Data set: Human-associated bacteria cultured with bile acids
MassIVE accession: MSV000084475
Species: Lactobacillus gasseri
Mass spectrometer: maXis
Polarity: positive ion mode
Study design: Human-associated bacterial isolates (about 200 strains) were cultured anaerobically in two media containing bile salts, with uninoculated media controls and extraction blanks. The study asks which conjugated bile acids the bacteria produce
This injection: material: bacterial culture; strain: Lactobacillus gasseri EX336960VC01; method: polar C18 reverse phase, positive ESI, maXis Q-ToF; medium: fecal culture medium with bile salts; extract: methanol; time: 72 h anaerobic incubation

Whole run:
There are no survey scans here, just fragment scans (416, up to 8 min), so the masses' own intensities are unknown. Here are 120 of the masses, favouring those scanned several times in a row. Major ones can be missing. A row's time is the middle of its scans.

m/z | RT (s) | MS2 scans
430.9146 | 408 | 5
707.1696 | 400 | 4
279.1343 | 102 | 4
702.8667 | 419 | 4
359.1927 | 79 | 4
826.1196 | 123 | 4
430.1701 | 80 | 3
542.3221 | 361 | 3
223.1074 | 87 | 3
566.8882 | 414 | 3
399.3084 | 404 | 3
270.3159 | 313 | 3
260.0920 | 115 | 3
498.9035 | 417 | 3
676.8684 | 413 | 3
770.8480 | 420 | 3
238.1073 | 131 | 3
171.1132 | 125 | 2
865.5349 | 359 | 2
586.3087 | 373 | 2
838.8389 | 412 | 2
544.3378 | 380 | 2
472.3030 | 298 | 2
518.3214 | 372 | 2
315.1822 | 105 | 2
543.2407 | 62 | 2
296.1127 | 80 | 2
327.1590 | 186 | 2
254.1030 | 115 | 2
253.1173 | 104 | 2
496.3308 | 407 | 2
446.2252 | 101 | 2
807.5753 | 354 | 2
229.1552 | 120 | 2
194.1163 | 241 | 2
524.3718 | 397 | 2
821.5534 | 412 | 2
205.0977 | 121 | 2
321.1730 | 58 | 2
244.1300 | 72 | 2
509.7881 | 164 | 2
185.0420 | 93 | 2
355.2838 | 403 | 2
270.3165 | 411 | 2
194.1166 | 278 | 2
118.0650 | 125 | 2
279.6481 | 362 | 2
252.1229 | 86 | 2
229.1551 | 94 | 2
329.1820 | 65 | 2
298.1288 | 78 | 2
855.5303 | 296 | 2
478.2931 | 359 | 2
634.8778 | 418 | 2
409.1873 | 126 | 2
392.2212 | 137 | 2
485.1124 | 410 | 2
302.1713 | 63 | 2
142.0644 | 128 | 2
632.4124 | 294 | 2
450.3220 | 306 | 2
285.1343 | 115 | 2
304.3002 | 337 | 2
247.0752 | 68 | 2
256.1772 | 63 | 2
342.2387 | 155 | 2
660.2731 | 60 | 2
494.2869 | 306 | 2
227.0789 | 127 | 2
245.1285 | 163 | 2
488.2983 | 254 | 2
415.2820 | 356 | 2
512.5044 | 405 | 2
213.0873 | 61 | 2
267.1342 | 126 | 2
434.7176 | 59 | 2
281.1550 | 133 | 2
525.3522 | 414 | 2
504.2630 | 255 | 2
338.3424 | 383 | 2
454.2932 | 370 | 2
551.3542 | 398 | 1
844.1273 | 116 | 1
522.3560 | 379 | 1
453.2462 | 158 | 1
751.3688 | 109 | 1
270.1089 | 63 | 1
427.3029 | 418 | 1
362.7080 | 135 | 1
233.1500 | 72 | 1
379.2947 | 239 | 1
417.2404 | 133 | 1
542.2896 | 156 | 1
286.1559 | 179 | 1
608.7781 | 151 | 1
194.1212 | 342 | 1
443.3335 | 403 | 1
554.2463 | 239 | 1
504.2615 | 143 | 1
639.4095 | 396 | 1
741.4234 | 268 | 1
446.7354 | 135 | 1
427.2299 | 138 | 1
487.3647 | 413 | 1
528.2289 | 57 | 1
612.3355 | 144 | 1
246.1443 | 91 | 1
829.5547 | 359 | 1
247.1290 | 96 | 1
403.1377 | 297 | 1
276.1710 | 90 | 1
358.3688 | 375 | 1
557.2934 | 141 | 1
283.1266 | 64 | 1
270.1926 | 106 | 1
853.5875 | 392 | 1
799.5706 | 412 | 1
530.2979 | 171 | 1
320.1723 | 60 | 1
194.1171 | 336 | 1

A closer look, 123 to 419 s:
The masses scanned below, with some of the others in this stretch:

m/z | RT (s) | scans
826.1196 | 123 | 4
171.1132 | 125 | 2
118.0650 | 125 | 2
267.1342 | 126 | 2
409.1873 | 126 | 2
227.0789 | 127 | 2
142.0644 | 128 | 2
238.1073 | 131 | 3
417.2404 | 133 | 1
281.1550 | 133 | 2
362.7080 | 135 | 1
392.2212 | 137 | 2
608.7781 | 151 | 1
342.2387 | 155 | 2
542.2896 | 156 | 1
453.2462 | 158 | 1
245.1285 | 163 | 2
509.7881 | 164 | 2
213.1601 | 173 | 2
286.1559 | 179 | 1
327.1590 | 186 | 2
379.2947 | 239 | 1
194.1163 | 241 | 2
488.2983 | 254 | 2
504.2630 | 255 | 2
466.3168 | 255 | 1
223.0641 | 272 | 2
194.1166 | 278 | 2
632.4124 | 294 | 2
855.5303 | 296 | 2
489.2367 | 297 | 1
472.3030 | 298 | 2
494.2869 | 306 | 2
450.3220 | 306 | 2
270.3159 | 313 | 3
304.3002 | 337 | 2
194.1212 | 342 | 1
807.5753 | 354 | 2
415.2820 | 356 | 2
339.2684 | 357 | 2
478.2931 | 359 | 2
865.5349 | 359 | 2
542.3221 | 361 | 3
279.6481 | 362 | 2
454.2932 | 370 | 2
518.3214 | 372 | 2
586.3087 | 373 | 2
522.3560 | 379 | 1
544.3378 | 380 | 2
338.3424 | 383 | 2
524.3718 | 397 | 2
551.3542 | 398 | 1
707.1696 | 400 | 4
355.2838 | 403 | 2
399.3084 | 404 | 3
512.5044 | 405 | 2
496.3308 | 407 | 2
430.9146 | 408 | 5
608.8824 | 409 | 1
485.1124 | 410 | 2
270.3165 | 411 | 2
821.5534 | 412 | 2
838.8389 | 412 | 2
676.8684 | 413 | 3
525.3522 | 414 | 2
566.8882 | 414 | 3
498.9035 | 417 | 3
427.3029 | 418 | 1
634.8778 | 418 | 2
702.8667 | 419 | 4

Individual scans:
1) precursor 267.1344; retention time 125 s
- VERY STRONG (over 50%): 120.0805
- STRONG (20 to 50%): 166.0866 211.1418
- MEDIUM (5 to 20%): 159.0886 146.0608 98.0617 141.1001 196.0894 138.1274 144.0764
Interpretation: Tentative composition C13H19N2O4+. Class: Carboxylic acids and derivatives.
Chance of each structure for C13H18N2O4 [M+H]+: H-Thr-Phe-OH, CC(O)C(N)C(=O)NC(Cc1ccccc1)C(=O)O (0.10) | 2-(2-hydroxypropylcarbamoylamino)-3-phenylpropanoic acid, CC(O)CNC(=O)NC(Cc1ccccc1)C(=O)O (0.04) | none of these (0.86)
Fragment ions: 120.0805 C8H10N+ | 138.1274 C9H16N+ | 146.0608 C9H8NO+ | 166.0866 C9H12NO2+

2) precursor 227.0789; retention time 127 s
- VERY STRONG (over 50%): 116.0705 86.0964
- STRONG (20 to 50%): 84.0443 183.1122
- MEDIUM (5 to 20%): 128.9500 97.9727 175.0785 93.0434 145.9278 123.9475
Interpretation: Tentative composition C11H12N2NaO2+. Another ion of the same compound would help confirm this.

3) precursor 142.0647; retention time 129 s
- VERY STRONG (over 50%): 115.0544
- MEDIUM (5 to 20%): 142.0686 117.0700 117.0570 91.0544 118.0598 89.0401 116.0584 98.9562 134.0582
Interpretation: Composition C10H8N+; not identified further. A better scan would help confirm this.
Fragment ions: 115.0544 C9H7+

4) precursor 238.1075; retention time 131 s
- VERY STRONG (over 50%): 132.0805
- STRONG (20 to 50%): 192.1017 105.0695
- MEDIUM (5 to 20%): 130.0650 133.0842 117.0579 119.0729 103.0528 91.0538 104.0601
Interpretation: [M+H]+ of C12H15NO4; a weak lead is 2-[(2-methoxyacetyl)amino]-3-phenylpropanoic acid, COCC(=O)NC(Cc1ccccc1)C(=O)O or something close to it. Class: Carboxylic acids and derivatives.
Chance of each structure for C12H15NO4 [M+H]+: 2-[(2-methoxyacetyl)amino]-3-phenylpropanoic acid, COCC(=O)NC(Cc1ccccc1)C(=O)O (0.34) | N-lactoyl-phenylalanine, CC(O)C(=O)NC(Cc1ccccc1)C(=O)O (0.05) | none of these (0.61)
Fragment ions: 91.0538 C7H7+ | 105.0695 C8H9+ | 117.0579 C8H7N+• | 130.0650 C9H8N+ | 132.0805 C9H10N+ | 192.1017 C11H14NO2+

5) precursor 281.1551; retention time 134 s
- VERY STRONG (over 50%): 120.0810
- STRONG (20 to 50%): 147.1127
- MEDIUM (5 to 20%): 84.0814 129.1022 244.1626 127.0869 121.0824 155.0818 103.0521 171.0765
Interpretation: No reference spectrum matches. No confident formula. By mass alone: 84.0814 C5H10N+. Often a marker: 84.0814 (lysine or pipecolate immonium); isomers are possible.

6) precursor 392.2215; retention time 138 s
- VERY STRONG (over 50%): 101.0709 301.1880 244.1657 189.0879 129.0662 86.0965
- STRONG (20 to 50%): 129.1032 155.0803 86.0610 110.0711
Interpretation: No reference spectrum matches. Ranked ion formulas (unconfirmed): C17H34N3O5S+, score 0.15. By mass alone: 129.1032 C6H13N2O+, 129.0662 C5H9N2O2+, 110.0711 C5H8N3+, 101.0709 C4H9N2O+, 86.0965 C5H12N+, 86.0610 C4H8NO+. Often a marker: 110.0711 (histidine immonium), 86.0965 (leucine or isoleucine immonium); isomers are possible.

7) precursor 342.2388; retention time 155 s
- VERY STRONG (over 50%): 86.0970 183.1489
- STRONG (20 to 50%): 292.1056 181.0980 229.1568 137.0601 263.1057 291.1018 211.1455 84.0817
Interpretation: C17H32N3O4+; most likely C17H31N3O4 as [M+H]+. No structure assigned.
Chance of each structure for C17H31N3O4 [M+H]+: diprotin A, CCC(C)C(N)C(=O)N1CCCC1C(=O)NC(C(=O)O)C(C)CC (0.09) | Leu-Pro-Ile, CCC(C)C(NC(=O)C1CCCN1C(=O)C(N)CC(C)C)C(=O)O (0.04) | COC(=O)C(NC(=O)C1CCCN1C(=O)C(N)CC(C)C)C(C)C (in silico) (0.03) | none of these (0.84)
Fragment ions: 84.0817 C5H10N+ | 86.0970 C5H12N+ | 137.0601 C8H9O2+ | 181.0980 C9H13N2O2+ | 183.1489 C10H19N2O+ | 211.1455 C11H19N2O2+ | 229.1568 C14H19N3+•

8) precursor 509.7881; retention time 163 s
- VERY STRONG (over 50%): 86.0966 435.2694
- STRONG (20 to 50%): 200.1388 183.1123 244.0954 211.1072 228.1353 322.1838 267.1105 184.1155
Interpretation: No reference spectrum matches. No confident formula. By mass alone: 86.0966 C5H12N+. Often a marker: 86.0966 (leucine or isoleucine immonium); isomers are possible.

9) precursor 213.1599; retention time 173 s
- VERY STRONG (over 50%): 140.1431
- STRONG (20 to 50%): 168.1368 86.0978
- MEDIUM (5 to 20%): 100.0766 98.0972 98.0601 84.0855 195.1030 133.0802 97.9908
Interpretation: C11H21N2O2+; most likely C11H20N2O2 as [M+H]+. No structure assigned.
Fragment ions: 98.0601 C5H8NO+ | 98.0972 C6H12N+ | 100.0766 C5H10NO+ | 140.1431 C9H18N+

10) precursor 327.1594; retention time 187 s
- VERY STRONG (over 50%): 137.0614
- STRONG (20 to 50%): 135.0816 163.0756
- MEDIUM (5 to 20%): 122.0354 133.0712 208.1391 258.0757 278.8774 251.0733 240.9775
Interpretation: Composition C20H23O4+; not identified further. Some main peaks are unassigned, so the spectrum may be mixed.

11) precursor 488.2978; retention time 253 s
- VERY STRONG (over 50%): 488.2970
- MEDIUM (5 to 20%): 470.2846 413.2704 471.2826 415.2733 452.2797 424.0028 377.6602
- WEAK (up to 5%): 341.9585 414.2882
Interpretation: Tentative composition C26H43NNaO6+.

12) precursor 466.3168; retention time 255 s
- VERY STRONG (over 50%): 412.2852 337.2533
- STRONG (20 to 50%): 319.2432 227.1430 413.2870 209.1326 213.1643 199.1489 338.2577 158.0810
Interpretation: Level 2: glycocholic acid | C26H43NO6 | [M+H]+ | CC(CCC(=O)NCC(=O)O)C1CCC2C3C(O)CC4CC(O)CCC4(C)C3CC(O)C12C. Compound class: Lipids and lipid-like molecules / Steroids and steroid derivatives.
Fragment ions: 158.0810 C7H12NO3+ from *C(C)CCC(=O)NCC(=O)O | 199.1489 C15H19+ | 209.1326 C16H17+ | 213.1643 C16H21+ | 227.1430 C16H19O+ | 319.2432 C24H31+ | 337.2533 C24H33O+ | 412.2852 C26H38NO3+

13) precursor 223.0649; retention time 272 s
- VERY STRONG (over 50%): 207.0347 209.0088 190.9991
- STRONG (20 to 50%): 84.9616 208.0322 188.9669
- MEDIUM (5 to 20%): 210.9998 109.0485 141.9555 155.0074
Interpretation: Tentative composition C9H19S3+. A better scan would help confirm this. Some main peaks are unassigned, so the spectrum may be mixed.

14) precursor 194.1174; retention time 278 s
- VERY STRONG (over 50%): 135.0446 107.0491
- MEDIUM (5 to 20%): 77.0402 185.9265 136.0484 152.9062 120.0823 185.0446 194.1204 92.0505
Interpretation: Composition C11H16NO2+; not identified further. A better scan would help confirm this.
Chance of each structure: (4-carboxyphenyl)methyl-trimethylazanium, C[N+](C)(C)Cc1ccc(C(=O)O)cc1 as [M]+ (0.13) | 2-phenyl-2-(trimethylazaniumyl)acetate, C[N+](C)(C)C(C(=O)[O-])c1ccccc1 as [M+H]+ (0.03) | C[N+](C)(C)CC(=O)c1ccc(O)cc1 as [M]+ (in silico) (0.03) | none of these (0.81)
Fragment ions: 92.0505 C6H6N+ | 107.0491 C7H7O+ | 135.0446 C8H7O2+

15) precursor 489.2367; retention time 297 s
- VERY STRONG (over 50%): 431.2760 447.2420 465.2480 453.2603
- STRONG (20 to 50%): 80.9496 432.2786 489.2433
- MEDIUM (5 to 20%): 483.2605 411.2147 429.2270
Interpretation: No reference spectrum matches. No confident formula. Losses from the precursor: HCl to 453.2603.

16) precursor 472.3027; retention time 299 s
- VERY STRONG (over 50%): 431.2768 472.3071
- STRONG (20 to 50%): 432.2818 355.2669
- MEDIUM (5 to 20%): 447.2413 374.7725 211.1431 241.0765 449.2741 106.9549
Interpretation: Likely glycodeoxycholic acid, CC(CCC(=O)NCC(=O)O)C1CCC2C3CCC4CC(O)CCC4(C)C3CC(O)C12C or a close isomer (C26H43NO5, [M+Na]+). A better scan would help confirm this.
Chance of each structure for C26H43NO5 [M+Na]+: glycodeoxycholic acid, CC(CCC(=O)NCC(=O)O)C1CCC2C3CCC4CC(O)CCC4(C)C3CC(O)C12C (0.28) | Glycohyodeoxycholic acid, CC(CCC(=O)NCC(=O)O)C1CCC2C3CC(O)C4CC(O)CCC4(C)C3CCC12C (0.04) | CC(CCC(=O)O)C1CCC2C3CCC4CC(OC(=O)CN)CCC4(C)C3CC(O)C12C (0.04) | none of these (0.64)
Fragment ions: 431.2768 C24H40NaO5+ | 472.3071 C26H43NNaO5+ (precursor)

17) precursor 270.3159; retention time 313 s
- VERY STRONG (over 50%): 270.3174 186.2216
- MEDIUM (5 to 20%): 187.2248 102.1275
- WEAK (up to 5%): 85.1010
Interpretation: Composition C18H40N+; not identified further. Class: Organonitrogen compounds. A better scan would help confirm this.
Fragment ions: 85.1010 C6H13+ | 102.1275 C6H16N+ | 186.2216 C12H28N+ | 270.3174 C18H40N+ (precursor)

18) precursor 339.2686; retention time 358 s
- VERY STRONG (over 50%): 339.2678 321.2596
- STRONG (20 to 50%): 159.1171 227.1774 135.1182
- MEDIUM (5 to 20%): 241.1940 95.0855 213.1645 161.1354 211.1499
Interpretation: Tentative composition C24H35O+.
Chance of each structure for C24H34O [M+H]+: CC12CCC3C(CCC4CC(=C5C=CC=C5)CCC43C)C1CCC2O (0.15) | C=C1CC2(C)C(CCC23OCCC3=CC)C2CCC3=CCCCC3C12 (0.05) | CC(=O)C1CCC2C3CCC4CC(=C5C=C5)CCC4(C)C3CCC12C (0.03) | none of these (0.77)
Fragment ions: 95.0855 C7H11+ | 159.1171 C12H15+ | 213.1645 C16H21+ | 241.1940 C18H25+ | 321.2596 C24H33+ | 339.2678 C24H35O+ (precursor)

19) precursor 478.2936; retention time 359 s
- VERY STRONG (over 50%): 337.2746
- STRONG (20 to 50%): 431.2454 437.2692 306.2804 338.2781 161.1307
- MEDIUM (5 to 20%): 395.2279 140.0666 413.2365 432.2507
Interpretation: Likely the lipid LPE 18:2 (C23H44NO7P, [M+H]+).
Fragment ions: 306.2804 C20H36NO+ | 337.2746 C21H37O3+ | 431.2454 C21H38NO6P+• | 437.2692 C21H42O7P+

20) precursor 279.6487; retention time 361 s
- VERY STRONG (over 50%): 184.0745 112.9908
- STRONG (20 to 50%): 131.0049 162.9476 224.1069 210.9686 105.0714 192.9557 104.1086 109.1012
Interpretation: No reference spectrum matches. No confident formula.

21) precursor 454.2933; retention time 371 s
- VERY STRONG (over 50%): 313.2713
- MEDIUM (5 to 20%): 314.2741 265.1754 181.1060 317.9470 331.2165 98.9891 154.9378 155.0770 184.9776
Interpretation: Composition C21H45NO7P+; not identified further.

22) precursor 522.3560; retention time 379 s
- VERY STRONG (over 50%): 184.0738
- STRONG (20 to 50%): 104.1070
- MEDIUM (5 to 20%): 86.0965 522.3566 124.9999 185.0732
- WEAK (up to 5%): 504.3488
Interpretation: lysophosphatidylcholine; LPC 18:1; C26H52NO7P; [M+H]+. The chain is known only by its carbons and double bonds.
Fragment ions: 86.0965 C5H12N+ | 104.1070 C5H14NO+ | 124.9999 C2H6O4P+ | 184.0738 C5H15NO4P+ | 522.3566 C26H53NO7P+ (precursor)

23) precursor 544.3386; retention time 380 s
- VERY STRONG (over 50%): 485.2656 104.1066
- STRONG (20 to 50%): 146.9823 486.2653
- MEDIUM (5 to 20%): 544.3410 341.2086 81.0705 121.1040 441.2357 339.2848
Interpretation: Appears at about the same time as scan 22, and together they fit one molecule, C26H52NO7P, as [M+H]+ there and [M+Na]+ here. That would make the ion C26H52NNaO7P+.
Fragment ions: 81.0705 C6H9+ | 104.1066 C5H14NO+ | 146.9823 C2H5NaO4P+ | 341.2086 C15H34O6P+ | 441.2357 C21H39NaO6P+ | 485.2656 C23H43NaO7P+

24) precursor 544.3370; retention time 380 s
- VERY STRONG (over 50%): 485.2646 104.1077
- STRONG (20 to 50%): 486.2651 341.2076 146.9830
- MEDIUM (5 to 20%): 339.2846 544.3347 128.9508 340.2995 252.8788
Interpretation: Appears at about the same time as scan 22, and together they fit one molecule, C26H52NO7P, as [M+H]+ there and [M+Na]+ here. That would make the ion C26H52NNaO7P+.
Fragment ions: 104.1077 C5H14NO+ | 341.2076 C15H34O6P+ | 485.2646 C23H43NaO7P+ | 544.3347 C26H52NNaO7P+ (precursor)

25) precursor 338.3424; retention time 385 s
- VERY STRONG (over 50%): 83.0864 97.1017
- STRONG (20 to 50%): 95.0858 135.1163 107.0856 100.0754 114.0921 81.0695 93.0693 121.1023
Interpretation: C22H44NO+; most likely C22H43NO as [M+H]+. No structure assigned.
Fragment ions: 81.0695 C6H9+ | 83.0864 C6H11+ | 93.0693 C7H9+ | 95.0858 C7H11+ | 97.1017 C7H13+ | 100.0754 C5H10NO+ | 107.0856 C8H11+ | 114.0921 C6H12NO+ | 121.1023 C9H13+ | 135.1163 C10H15+

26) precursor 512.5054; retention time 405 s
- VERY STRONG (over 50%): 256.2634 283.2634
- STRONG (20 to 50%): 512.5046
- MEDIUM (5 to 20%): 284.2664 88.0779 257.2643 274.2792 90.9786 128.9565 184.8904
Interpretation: Composition C32H66NO3+; not identified further. A better scan would help confirm this.
Fragment ions: 256.2634 C16H34NO+ | 283.2634 C18H35O2+ | 512.5046 C32H66NO3+ (precursor)

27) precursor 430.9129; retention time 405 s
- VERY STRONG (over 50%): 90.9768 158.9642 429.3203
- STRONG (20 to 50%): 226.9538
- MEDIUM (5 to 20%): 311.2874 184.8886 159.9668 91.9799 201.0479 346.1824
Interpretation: Reads as salt cluster ion.

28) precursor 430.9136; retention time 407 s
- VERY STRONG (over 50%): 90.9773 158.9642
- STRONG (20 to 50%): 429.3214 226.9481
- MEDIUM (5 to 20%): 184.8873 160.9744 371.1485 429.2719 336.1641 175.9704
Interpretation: Reads as salt cluster ion.

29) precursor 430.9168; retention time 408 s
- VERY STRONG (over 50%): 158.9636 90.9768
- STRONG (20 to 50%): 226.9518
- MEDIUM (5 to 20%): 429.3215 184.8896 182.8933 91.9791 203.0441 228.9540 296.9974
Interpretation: Reads as salt cluster ion.

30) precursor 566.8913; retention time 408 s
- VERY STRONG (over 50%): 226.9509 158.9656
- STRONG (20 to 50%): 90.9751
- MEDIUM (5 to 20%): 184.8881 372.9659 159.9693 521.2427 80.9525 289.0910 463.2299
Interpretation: Reads as salt cluster ion.

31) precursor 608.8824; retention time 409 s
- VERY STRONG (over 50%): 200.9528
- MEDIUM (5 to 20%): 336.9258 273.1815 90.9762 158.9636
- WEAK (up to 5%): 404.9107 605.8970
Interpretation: Reads as inorganic or metal-containing ion.

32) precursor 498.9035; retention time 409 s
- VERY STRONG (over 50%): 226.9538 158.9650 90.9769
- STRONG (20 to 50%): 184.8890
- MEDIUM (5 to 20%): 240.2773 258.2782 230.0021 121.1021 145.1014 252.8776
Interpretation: Reads as salt cluster ion. A better scan would help confirm this.

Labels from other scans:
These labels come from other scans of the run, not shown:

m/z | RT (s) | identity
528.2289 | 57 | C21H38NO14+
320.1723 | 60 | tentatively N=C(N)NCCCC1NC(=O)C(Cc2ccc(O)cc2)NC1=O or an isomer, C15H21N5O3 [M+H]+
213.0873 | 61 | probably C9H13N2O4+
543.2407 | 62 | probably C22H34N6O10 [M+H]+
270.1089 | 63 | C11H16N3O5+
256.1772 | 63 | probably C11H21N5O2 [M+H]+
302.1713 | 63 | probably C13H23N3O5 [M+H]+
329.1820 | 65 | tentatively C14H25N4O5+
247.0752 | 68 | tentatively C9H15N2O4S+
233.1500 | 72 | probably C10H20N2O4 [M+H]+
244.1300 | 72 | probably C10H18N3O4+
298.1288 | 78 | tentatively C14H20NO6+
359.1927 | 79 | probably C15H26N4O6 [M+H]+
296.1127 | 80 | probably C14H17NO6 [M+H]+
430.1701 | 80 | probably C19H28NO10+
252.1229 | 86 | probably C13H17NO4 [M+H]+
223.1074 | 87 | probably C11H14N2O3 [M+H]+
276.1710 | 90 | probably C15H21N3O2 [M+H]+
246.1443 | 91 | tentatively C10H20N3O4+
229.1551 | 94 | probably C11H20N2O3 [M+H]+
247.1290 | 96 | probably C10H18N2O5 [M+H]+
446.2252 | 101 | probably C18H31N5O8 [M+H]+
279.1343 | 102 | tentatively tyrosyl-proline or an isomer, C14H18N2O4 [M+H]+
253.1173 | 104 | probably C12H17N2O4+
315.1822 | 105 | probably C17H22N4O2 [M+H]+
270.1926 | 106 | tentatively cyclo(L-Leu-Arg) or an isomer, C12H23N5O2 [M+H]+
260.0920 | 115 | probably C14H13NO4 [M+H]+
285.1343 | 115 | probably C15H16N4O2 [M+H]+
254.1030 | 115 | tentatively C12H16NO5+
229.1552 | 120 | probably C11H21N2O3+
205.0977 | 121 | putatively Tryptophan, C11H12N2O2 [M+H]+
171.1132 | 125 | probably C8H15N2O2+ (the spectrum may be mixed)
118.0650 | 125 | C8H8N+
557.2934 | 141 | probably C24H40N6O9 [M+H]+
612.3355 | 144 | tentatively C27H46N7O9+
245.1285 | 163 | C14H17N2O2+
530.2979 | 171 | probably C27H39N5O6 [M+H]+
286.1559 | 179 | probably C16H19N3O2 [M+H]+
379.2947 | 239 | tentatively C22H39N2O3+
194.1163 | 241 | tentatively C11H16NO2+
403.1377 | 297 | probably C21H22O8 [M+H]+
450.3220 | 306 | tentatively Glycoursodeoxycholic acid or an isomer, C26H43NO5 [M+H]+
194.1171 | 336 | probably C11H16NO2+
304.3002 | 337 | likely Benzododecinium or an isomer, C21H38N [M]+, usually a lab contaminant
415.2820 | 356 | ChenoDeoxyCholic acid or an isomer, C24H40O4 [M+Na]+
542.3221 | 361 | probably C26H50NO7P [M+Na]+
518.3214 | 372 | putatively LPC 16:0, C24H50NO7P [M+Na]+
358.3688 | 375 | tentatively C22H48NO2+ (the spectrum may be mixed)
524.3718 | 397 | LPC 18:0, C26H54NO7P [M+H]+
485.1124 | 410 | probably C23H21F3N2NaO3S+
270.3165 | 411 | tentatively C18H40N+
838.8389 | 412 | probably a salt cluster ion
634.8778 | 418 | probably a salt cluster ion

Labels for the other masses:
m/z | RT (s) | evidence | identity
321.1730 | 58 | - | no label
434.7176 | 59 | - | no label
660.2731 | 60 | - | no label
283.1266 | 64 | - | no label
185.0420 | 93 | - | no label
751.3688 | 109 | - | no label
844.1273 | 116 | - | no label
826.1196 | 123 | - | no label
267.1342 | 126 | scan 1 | tentatively C13H19N2O4+
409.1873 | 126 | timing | probably [2M+H]+ of the molecule that gives 205.0977 (putatively Tryptophan)
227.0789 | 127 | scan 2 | tentatively C11H12N2NaO2+
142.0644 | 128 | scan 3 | probably C10H8N+
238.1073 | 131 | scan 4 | tentatively 2-[(2-methoxyacetyl)amino]-3-phenylpropanoic acid or an isomer, C12H15NO4 [M+H]+
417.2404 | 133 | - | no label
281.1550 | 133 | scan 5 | no label
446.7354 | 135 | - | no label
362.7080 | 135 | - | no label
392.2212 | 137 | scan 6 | no label
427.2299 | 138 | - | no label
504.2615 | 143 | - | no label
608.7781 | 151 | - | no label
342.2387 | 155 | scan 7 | probably C17H31N3O4 [M+H]+
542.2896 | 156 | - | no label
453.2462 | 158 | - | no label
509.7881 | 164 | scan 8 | no label
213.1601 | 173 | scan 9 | probably C11H20N2O2 [M+H]+
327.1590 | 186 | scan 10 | probably C20H23O4+ (the spectrum may be mixed)
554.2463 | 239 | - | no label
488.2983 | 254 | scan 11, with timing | probably [M+Na]+ of the molecule that gives 466.3168 (putatively glycocholic acid)
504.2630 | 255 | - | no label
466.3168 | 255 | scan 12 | putatively glycocholic acid, C26H43NO6 [M+H]+
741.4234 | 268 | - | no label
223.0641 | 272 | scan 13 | tentatively C9H19S3+ (the spectrum may be mixed)
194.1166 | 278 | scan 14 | probably C11H16NO2+
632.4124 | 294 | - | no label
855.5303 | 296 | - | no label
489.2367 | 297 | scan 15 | no label
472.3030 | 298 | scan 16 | likely glycodeoxycholic acid or an isomer, C26H43NO5 [M+Na]+
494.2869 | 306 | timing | probably [M+2Na-H]+ of the molecule that gives 450.3220 (tentatively Glycoursodeoxycholic acid or an isomer)
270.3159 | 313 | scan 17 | probably C18H40N+
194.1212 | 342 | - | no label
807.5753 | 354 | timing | probably [2M+Na]+ of the molecule that gives 415.2820 (ChenoDeoxyCholic acid or an isomer)
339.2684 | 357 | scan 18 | tentatively C24H35O+
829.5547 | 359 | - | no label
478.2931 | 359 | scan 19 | likely LPE 18:2, C23H44NO7P [M+H]+
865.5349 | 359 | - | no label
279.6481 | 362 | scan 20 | no label
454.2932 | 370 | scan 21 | probably C21H45NO7P+
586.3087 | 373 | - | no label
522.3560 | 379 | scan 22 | LPC 18:1, C26H52NO7P [M+H]+
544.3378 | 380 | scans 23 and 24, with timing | probably [M+Na]+ of the molecule that gives 522.3560 (LPC 18:1)
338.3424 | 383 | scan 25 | probably C22H43NO [M+H]+
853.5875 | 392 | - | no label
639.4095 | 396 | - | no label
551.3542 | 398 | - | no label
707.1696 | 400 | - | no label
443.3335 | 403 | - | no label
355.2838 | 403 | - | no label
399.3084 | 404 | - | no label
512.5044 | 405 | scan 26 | probably C32H66NO3+
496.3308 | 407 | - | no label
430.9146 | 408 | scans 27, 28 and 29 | probably a salt cluster ion
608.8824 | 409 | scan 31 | probably an inorganic or metal-containing ion
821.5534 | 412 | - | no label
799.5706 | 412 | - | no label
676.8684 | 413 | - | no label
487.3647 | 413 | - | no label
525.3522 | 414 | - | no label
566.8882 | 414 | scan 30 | probably a salt cluster ion
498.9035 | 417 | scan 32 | probably a salt cluster ion
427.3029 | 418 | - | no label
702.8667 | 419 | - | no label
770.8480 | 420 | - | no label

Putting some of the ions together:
- At 121 s, 2 masses probably come from one molecule, putatively Tryptophan (C11H12N2O2): 205.0977 [M+H]+ and 409.1873 [2M+H]+.
- At 255 s, 2 masses probably come from one molecule, putatively glycocholic acid (C26H43NO6): 466.3168 [M+H]+ and 488.2983 [M+Na]+.
- At 306 s, 2 masses probably come from one molecule, tentatively Glycoursodeoxycholic acid or an isomer (C26H43NO5): 450.3220 [M+H]+ and 494.2869 [M+2Na-H]+.
- At 356 s, 2 masses probably come from one molecule, ChenoDeoxyCholic acid or an isomer (C24H40O4): 415.2820 [M+Na]+ and 807.5753 [2M+Na]+.
- At 379 s, 2 masses probably come from one molecule, LPC 18:1 (C26H52NO7P): 522.3560 [M+H]+ and 544.3378 [M+Na]+.